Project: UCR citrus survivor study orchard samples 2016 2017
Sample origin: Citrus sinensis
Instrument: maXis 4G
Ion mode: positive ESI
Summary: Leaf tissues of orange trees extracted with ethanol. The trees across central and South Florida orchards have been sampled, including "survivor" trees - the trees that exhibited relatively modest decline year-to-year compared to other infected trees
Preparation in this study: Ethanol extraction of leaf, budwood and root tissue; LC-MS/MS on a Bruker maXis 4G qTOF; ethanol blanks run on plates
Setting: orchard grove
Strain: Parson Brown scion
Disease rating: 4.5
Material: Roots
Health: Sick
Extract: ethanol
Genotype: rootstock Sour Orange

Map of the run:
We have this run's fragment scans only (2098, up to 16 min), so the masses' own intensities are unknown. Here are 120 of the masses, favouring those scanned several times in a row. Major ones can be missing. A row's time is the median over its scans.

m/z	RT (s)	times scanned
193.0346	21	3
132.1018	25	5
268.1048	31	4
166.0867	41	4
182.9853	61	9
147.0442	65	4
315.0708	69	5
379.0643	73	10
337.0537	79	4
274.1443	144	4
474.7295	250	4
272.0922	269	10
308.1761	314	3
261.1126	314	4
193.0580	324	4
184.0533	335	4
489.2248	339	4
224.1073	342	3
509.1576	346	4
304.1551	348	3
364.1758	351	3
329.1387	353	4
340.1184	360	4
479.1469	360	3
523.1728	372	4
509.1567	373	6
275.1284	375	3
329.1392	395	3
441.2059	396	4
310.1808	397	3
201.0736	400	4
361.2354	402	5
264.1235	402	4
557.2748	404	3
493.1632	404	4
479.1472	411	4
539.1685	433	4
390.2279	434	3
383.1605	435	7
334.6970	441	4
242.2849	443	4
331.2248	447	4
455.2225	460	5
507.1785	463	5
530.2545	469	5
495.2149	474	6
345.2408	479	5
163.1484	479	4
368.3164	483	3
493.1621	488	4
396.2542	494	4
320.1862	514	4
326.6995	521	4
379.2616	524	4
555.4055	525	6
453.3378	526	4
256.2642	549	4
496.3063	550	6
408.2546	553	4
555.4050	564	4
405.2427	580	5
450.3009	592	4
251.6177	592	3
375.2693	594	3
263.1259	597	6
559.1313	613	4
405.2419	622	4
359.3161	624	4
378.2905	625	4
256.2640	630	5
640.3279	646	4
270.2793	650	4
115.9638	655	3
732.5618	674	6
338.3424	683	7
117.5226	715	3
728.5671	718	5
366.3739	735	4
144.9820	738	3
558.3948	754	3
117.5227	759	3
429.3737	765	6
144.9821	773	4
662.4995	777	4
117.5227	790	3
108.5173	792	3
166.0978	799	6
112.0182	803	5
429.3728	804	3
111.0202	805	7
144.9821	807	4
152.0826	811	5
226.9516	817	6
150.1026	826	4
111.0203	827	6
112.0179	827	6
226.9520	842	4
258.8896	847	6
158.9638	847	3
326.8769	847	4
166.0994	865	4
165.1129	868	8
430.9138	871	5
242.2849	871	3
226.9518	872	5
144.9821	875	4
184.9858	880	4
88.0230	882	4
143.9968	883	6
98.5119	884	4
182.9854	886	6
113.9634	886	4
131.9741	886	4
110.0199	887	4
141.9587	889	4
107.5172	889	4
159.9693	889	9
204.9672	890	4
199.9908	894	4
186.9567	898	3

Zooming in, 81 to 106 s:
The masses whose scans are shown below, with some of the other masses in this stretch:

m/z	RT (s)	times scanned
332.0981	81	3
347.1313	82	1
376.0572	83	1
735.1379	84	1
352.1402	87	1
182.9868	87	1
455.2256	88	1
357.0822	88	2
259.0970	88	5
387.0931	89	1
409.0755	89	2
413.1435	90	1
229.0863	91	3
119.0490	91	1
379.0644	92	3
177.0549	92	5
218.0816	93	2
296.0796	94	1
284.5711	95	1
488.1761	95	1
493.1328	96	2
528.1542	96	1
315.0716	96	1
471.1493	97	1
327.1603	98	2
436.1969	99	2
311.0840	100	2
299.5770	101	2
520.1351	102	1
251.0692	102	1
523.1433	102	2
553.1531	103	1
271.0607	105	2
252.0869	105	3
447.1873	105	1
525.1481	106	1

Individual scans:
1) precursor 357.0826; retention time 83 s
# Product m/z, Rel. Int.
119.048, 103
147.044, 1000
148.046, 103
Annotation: Likely Coumaroyl + C6H9O8, O=C(C=Cc1ccc(O)cc1)OC(C(=O)O)C(O)C(O)C(O)C(=O)O (C15H16O10, [M+H]+).
Ranked candidates for C15H16O10 [M+H]+: Coumaroyl + C6H9O8, O=C(C=Cc1ccc(O)cc1)OC(C(=O)O)C(O)C(O)C(O)C(=O)O, p=0.81; not listed, p=0.19
Fragment ions: 119.048: C8H7O+ (piece *C=Cc1ccc(O)cc1); 147.044: C9H7O2+ coumaroyl acylium

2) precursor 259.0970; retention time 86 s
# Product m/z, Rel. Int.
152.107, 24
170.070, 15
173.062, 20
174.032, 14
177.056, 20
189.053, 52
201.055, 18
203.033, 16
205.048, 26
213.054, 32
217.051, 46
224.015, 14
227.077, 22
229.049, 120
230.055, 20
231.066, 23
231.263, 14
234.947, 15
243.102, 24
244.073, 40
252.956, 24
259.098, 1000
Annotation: Likely formula C15H14O4 ([M+H]+, ion C15H15O4+).
Ranked candidates for C15H14O4 [M+H]+: 5-Methoxyseselin, COc1cc2c(c3oc(=O)ccc13)C=CC(C)(C)O2, p=0.14; Xanthoxyletin, COc1c2c(cc3oc(=O)ccc13)OC(C)(C)C=C2, p=0.10; Alloxanthoxyletin, COc1cc2oc(=O)ccc2c2c1C=CC(C)(C)O2, p=0.05; not listed, p=0.71
Fragment ions: 189.053: C11H9O3+; 201.055: C12H9O3+; 203.033: C11H7O4+; 205.048: C11H9O4+; 213.054: C13H9O3+; 217.051: C12H9O4+; 229.049: C13H9O4+; 231.066: C13H11O4+; 259.098: C15H15O4+ (precursor)

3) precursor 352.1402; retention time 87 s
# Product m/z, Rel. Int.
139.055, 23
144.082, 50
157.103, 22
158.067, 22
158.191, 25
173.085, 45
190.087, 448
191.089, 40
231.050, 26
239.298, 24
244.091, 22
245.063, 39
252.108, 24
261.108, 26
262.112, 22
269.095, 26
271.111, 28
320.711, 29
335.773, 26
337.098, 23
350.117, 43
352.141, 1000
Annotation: Likely formula C17H21NO7 ([M+H]+, ion C17H22NO7+). A better scan would help confirm this.
Ranked candidates for C17H21NO7 [M+H]+: Cn1c(=O)cc(COC2OC(CO)C(O)C(O)C2O)c2ccccc21 (in silico), p=0.07; Cn1c(COC2OC(CO)C(O)C(O)C2O)cc(=O)c2ccccc21 (in silico), p=0.06; not listed, p=0.87
Fragment ions: 139.055: C11H7+; 144.082: C10H10N+; 190.087: C11H12NO2+; 231.050: C9H11O7+; 252.108: C9H18NO7+; 352.141: C17H22NO7+ (precursor)

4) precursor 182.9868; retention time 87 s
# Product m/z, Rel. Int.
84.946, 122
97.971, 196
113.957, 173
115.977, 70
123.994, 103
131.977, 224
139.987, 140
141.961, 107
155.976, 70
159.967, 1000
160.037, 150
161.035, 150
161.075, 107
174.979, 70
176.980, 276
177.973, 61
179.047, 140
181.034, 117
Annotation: Likely inorganic or metal-containing ion. A better scan would help confirm this.

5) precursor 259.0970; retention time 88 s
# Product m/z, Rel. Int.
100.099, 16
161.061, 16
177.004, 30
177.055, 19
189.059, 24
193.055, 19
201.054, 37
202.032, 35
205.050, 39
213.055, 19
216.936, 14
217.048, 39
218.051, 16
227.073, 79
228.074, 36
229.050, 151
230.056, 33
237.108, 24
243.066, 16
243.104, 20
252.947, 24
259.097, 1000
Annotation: Composition C15H15O4+; not identified further.

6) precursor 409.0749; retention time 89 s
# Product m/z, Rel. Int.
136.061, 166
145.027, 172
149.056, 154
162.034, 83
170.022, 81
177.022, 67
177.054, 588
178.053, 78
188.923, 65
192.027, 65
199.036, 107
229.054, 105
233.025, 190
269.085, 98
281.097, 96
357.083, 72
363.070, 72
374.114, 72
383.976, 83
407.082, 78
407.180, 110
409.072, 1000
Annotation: Likely formula C16H18O11 ([M+Na]+, ion C16H18NaO11+). A better scan would help confirm this.
Ranked candidates for C16H18O11 [M+Na]+: O-Feruloylgalactaric acid, COc1cc(C=CC(=O)OC(C(=O)O)C(O)C(O)C(O)C(=O)O)ccc1O, p=0.11; not listed, p=0.89
Fragment ions: 145.027: C9H5O2+; 149.056: C7H10NaO2+; 177.054: C10H9O3+; 199.036: C10H8NaO3+; 229.054: C6H13O9+; 357.083: C15H17O10+; 363.070: C15H16NaO9+; 409.072: C16H18NaO11+ (precursor)

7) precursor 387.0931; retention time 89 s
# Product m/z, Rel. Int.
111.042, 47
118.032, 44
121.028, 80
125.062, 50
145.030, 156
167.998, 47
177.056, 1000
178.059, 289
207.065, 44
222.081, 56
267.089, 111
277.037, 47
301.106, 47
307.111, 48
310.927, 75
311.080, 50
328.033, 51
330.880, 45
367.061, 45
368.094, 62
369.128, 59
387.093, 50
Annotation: Comes out with scan 6, and together they fit one molecule, C16H18O11, as [M+Na]+ there and [M+H]+ here. So this ion is probably C16H19O11+.
Ranked candidates for C16H18O11 [M+H]+: O-Feruloylgalactaric acid, COc1cc(C=CC(=O)OC(C(=O)O)C(O)C(O)C(O)C(=O)O)ccc1O, p=0.26; not listed, p=0.74
Fragment ions: 121.028: C7H5O2+; 177.056: C10H9O3+; 207.065: C11H11O4+; 387.093: C16H19O11+ (precursor)

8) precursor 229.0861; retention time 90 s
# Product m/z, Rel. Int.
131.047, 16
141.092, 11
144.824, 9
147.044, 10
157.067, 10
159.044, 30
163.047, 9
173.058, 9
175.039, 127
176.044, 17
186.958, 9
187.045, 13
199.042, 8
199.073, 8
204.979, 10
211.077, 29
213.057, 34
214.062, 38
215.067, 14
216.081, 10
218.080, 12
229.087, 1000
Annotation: Composition C14H13O3+; not identified further. Class: Coumarins and derivatives.
Fragment ions: 147.044: C9H7O2+; 159.044: C10H7O2+; 175.039: C10H7O3+; 229.087: C14H13O3+ (precursor)

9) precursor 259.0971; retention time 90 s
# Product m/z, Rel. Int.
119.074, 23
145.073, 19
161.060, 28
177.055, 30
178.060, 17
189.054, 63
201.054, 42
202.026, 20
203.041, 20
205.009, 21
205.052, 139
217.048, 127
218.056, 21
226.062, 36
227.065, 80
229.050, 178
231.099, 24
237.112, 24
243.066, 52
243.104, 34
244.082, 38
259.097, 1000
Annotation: Likely formula C15H14O4 ([M+H]+, ion C15H15O4+).
Fragment ions: 161.060: C10H9O2+; 177.055: C10H9O3+; 189.054: C11H9O3+; 201.054: C12H9O3+; 217.048: C12H9O4+; 229.050: C13H9O4+; 231.099: C14H15O3+; 243.066: C14H11O4+; 259.097: C15H15O4+ (precursor)

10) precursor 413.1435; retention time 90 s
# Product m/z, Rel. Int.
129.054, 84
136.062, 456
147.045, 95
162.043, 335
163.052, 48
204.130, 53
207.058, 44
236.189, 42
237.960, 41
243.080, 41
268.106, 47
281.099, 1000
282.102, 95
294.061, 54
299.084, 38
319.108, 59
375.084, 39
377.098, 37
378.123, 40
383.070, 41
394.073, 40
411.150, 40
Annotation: [M+H]+ of C15H20N6O8; best candidate, uncertain: N6-Threonylcarbamoyladenosine, CC(O)C(NC(=O)Nc1ncnc2c1ncn2C1OC(CO)C(O)C1O)C(=O)O. Class: Purine nucleosides.
Ranked candidates for C15H20N6O8 [M+H]+: N6-Threonylcarbamoyladenosine, CC(O)C(NC(=O)Nc1ncnc2c1ncn2C1OC(CO)C(O)C1O)C(=O)O, p=0.54; CC(O)C(NC(=O)Nc1ncnc2c1ncn2C1(O)COC(CO)C1O)C(=O)O, p=0.06; CC(O)C(NC(=O)Nc1ncnc2c1ncn2C1(CO)OCC(O)C1O)C(=O)O, p=0.05; not listed, p=0.35
Fragment ions: 129.054: C6H9O3+; 136.062: C5H6N5+; 147.045: C9H7O2+; 281.099: C10H13N6O4+

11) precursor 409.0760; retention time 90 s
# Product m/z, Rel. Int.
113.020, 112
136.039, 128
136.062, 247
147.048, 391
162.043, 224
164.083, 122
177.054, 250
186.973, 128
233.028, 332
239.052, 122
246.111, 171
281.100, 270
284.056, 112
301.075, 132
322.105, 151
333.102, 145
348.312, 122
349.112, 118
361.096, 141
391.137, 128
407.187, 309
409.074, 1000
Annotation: Ion formula probably C16H18NaO11+. A better scan would help confirm this.

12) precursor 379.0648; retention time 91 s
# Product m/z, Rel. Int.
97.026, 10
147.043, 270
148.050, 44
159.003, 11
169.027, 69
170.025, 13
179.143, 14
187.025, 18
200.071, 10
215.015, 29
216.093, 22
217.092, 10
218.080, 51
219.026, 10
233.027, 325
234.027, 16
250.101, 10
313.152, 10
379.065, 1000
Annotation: Appears at about the same time as scan 1, and the two masses fit one molecule, C15H16O10, as [M+H]+ there and [M+Na]+ here. [M+Na]+ of C15H16O10; best candidate, uncertain: Coumaroyl + C6H9O8, O=C(C=Cc1ccc(O)cc1)OC(C(=O)O)C(O)C(O)C(O)C(=O)O.
Ranked candidates for C15H16O10 [M+Na]+: Coumaroyl + C6H9O8, O=C(C=Cc1ccc(O)cc1)OC(C(=O)O)C(O)C(O)C(O)C(=O)O, p=0.63; not listed, p=0.37
Fragment ions: 147.043: C9H7O2+; 215.015: C6H8NaO7+; 379.065: C15H16NaO10+ (precursor)

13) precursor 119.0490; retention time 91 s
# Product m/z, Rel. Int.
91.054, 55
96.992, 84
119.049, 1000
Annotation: Composition C8H7O+; not identified further. A better scan would help confirm this.

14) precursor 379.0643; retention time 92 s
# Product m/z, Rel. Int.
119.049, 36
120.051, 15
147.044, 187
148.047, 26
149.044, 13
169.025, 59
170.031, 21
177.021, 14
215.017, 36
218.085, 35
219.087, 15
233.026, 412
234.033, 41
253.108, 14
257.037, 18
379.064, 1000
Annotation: Comes out with scan 1, and the two masses fit one molecule, C15H16O10, as [M+H]+ there and [M+Na]+ here. [M+Na]+ of C15H16O10; best candidate, uncertain: Coumaroyl + C6H9O8, O=C(C=Cc1ccc(O)cc1)OC(C(=O)O)C(O)C(O)C(O)C(=O)O.
Ranked candidates for C15H16O10 [M+Na]+: Coumaroyl + C6H9O8, O=C(C=Cc1ccc(O)cc1)OC(C(=O)O)C(O)C(O)C(O)C(=O)O, p=0.63; not listed, p=0.37
Fragment ions: 119.049: C8H7O+; 147.044: C9H7O2+; 169.025: C9H6NaO2+; 233.026: C6H10NaO8+; 379.064: C15H16NaO10+ (precursor)

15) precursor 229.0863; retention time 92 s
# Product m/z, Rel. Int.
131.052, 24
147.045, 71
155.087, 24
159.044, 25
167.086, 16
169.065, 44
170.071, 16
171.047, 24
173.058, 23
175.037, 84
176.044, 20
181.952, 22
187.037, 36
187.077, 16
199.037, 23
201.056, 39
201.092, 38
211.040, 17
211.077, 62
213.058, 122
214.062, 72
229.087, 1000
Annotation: Likely formula C14H12O3 ([M+H]+, ion C14H13O3+).

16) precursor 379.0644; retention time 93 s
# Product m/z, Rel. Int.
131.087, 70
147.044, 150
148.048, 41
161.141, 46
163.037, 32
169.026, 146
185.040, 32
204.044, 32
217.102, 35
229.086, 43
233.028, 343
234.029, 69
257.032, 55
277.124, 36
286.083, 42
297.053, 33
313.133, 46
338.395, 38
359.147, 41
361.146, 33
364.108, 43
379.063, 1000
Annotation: Comes out with scan 1, and the two masses fit one molecule, C15H16O10, as [M+H]+ there and [M+Na]+ here. [M+Na]+ of C15H16O10; a weak lead is Coumaroyl + C6H9O8, O=C(C=Cc1ccc(O)cc1)OC(C(=O)O)C(O)C(O)C(O)C(=O)O or something close to it. A better scan would help confirm this.
Ranked candidates for C15H16O10 [M+Na]+: Coumaroyl + C6H9O8, O=C(C=Cc1ccc(O)cc1)OC(C(=O)O)C(O)C(O)C(O)C(=O)O, p=0.22; not listed, p=0.78
Fragment ions: 147.044: C9H7O2+; 163.037: C7H8NaO3+; 169.026: C9H6NaO2+; 379.063: C15H16NaO10+ (precursor)

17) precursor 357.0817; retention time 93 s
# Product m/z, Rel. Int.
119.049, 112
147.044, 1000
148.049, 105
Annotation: [M+H]+ of C15H16O10; a weak lead is Coumaroyl + C6H9O8, O=C(C=Cc1ccc(O)cc1)OC(C(=O)O)C(O)C(O)C(O)C(=O)O or something close to it. This ion alone may not settle the call.
Fragment ions: 119.049: C8H7O+; 147.044: C9H7O2+

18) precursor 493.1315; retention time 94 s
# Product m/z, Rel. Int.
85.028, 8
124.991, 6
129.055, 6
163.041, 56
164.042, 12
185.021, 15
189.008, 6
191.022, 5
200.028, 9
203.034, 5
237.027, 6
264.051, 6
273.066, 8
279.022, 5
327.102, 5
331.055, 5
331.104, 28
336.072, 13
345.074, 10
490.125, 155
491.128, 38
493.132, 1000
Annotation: Composition C21H26NaO12+; not identified further.

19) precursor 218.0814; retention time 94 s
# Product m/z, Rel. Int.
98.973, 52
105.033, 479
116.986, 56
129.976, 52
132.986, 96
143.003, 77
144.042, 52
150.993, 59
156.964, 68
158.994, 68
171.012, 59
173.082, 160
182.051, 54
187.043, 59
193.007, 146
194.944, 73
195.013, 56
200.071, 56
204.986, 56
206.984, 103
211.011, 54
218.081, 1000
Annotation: Ion formula probably C12H12NO3+.

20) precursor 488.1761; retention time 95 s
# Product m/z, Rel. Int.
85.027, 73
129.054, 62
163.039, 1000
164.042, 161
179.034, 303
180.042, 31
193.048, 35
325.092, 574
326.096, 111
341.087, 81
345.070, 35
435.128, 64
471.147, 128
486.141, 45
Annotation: [M+NH4]+ of C21H26O12; a weak lead is CC1OC(OCC2OC(Oc3ccc4ccc(=O)oc4c3)C(O)C(O)C2O)C(O)C(O)C1O or something close to it. Class: Coumarins and derivatives.
Fragment ions: 129.054: C6H9O3+; 163.039: C9H7O3+; 179.034: C9H7O4+; 325.092: C15H17O8+; 341.087: C15H17O9+; 435.128: C21H23O10+; 471.147: C21H27O12+

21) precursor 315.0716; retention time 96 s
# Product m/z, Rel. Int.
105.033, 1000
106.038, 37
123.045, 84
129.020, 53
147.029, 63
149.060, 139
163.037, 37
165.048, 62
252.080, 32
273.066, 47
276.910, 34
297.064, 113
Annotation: Ion formula probably C13H15O9+. This ion alone may not settle the call.
Fragment ions: 105.033: C7H5O+; 123.045: C7H7O2+; 147.029: C5H7O5+; 149.060: C9H9O2+

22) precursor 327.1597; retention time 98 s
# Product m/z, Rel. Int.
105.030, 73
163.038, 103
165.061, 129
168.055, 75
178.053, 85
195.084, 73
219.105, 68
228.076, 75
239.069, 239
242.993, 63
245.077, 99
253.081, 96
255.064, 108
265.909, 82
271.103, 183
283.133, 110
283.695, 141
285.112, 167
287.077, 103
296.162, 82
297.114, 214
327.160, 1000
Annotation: Ion formula probably C20H23O4+.

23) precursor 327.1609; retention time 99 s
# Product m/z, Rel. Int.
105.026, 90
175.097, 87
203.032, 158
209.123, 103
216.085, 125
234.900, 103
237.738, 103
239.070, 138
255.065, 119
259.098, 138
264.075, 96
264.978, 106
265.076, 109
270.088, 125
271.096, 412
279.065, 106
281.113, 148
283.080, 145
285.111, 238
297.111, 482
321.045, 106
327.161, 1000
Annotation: Composition C20H23O4+; not identified further. A better scan would help confirm this.

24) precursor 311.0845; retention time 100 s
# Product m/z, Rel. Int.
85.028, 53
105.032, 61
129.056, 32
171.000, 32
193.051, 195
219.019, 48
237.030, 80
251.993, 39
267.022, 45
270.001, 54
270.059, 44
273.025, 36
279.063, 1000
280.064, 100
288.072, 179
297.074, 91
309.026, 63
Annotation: Likely metal adduct ion.

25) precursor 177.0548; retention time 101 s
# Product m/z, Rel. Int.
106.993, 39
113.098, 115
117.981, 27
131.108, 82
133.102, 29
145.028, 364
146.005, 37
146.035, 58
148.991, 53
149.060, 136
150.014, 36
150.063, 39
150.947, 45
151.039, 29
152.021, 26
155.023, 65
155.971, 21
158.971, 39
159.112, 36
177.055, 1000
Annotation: Ion formula probably C10H9O3+.
Ranked candidates for C10H8O3 [M+H]+: 3-(methoxymethylidene)-3a,4-dihydro-1-benzofuran-2-one, COC=C1C(=O)OC2=C=C=CCC21, p=0.11; not listed, p=0.89
Fragment ions: 145.028: C9H5O2+; 149.060: C9H9O2+; 151.039: C8H7O3+; 177.055: C10H9O3+ (precursor)

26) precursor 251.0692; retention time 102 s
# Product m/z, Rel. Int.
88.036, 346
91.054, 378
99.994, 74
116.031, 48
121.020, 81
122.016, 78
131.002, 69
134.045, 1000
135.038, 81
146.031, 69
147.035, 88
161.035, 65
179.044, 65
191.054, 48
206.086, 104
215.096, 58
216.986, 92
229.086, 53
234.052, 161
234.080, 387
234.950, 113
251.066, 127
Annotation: Composition C14H12NaO3+; not identified further. This ion alone may not settle the call. Much of the strong signal is not assigned to this ion.

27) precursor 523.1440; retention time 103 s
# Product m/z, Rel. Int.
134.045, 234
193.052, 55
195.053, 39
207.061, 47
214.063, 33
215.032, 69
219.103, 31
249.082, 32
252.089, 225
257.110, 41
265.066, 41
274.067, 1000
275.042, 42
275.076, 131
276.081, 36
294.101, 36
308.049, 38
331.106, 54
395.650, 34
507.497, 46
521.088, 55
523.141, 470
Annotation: Likely formula C22H28O13 ([M+Na]+, ion C22H28NaO13+). This ion alone may not settle the call.
Fragment ions: 207.061: C9H12NaO4+; 275.042: C10H11O9+; 275.076: C11H15O8+; 523.141: C22H28NaO13+ (precursor)

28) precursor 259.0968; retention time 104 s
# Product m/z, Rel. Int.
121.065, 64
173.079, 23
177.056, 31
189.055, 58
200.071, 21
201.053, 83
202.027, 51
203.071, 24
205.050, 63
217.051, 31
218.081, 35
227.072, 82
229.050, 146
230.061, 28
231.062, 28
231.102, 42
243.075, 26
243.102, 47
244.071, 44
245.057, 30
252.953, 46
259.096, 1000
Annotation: Likely formula C15H14O4 ([M+H]+, ion C15H15O4+).
Ranked candidates for C15H14O4 [M+H]+: 5-Methoxyseselin, COc1cc2c(c3oc(=O)ccc13)C=CC(C)(C)O2, p=0.16; Xanthoxyletin, COc1c2c(cc3oc(=O)ccc13)OC(C)(C)C=C2, p=0.08; Alloxanthoxyletin, COc1cc2oc(=O)ccc2c2c1C=CC(C)(C)O2, p=0.05; not listed, p=0.71
Fragment ions: 121.065: C8H9O+; 177.056: C10H9O3+; 189.055: C11H9O3+; 201.053: C12H9O3+; 203.071: C12H11O3+; 205.050: C11H9O4+; 217.051: C12H9O4+; 229.050: C13H9O4+; 231.102: C14H15O3+; 259.096: C15H15O4+ (precursor)

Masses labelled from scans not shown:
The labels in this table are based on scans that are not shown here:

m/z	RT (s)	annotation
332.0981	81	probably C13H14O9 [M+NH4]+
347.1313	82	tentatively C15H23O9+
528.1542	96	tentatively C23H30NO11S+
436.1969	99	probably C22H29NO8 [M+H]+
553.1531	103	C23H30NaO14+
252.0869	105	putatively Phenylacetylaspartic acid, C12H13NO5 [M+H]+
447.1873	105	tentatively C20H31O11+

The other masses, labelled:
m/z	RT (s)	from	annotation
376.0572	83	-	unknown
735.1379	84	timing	probably [2M+Na]+ of the molecule that gives 357.0822 (likely Coumaroyl + C6H9O8)
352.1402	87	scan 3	probably C17H21NO7 [M+H]+
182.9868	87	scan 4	probably an inorganic or metal-containing ion
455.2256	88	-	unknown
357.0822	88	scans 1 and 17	likely Coumaroyl + C6H9O8, C15H16O10 [M+H]+
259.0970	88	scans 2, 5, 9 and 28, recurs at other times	probably C15H14O4 [M+H]+ (perhaps background, or a peak's tail)
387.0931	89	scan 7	probably C16H18O11 [M+H]+
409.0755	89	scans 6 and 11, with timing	probably [M+Na]+ of the molecule that gives 387.0931 (C16H18O11)
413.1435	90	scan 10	tentatively N6-Threonylcarbamoyladenosine, C15H20N6O8 [M+H]+
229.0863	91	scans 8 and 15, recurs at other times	probably C14H12O3 [M+H]+ (perhaps background, or a peak's tail)
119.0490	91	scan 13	probably C8H7O+
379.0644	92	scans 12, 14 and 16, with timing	probably [M+Na]+ of the molecule that gives 357.0822 (likely Coumaroyl + C6H9O8)
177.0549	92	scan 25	tentatively C10H9O3+
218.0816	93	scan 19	tentatively C12H12NO3+
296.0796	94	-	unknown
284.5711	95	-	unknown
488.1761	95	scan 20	tentatively CC1OC(OCC2OC(Oc3ccc4ccc(=O)oc4c3)C(O)C(O)C2O)C(O)C(O)C1O or an isomer, C21H26O12 [M+NH4]+
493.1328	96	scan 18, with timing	probably [M+Na]+ of the molecule that gives 488.1761 (C21H26O12)
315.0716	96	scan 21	tentatively C13H15O9+
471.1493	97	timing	probably [M+H]+ of the molecule that gives 488.1761 (C21H26O12)
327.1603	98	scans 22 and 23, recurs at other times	tentatively C20H23O4+ (perhaps background, or a peak's tail)
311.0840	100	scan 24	probably a metal adduct ion
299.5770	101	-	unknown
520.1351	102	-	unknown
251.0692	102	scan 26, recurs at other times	probably C14H12NaO3+ (the spectrum may be mixed) (perhaps background, or a peak's tail)
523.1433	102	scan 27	probably C22H28O13 [M+Na]+
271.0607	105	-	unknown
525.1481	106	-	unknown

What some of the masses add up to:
- At 88 s, 3 masses probably come from one molecule, likely Coumaroyl + C6H9O8 (C15H16O10): 357.0822 [M+H]+, 379.0644 [M+Na]+ and 735.1379 [2M+Na]+.
- At 89 s, 2 masses probably come from one molecule, C16H18O11: 387.0931 [M+H]+ and 409.0755 [M+Na]+.
- At 95 s, 3 masses probably come from one molecule, tentatively CC1OC(OCC2OC(Oc3ccc4ccc(=O)oc4c3)C(O)C(O)C2O)C(O)C(O)C1O or an isomer (C21H26O12): 488.1761 [M+NH4]+, 471.1493 [M+H]+ and 493.1328 [M+Na]+.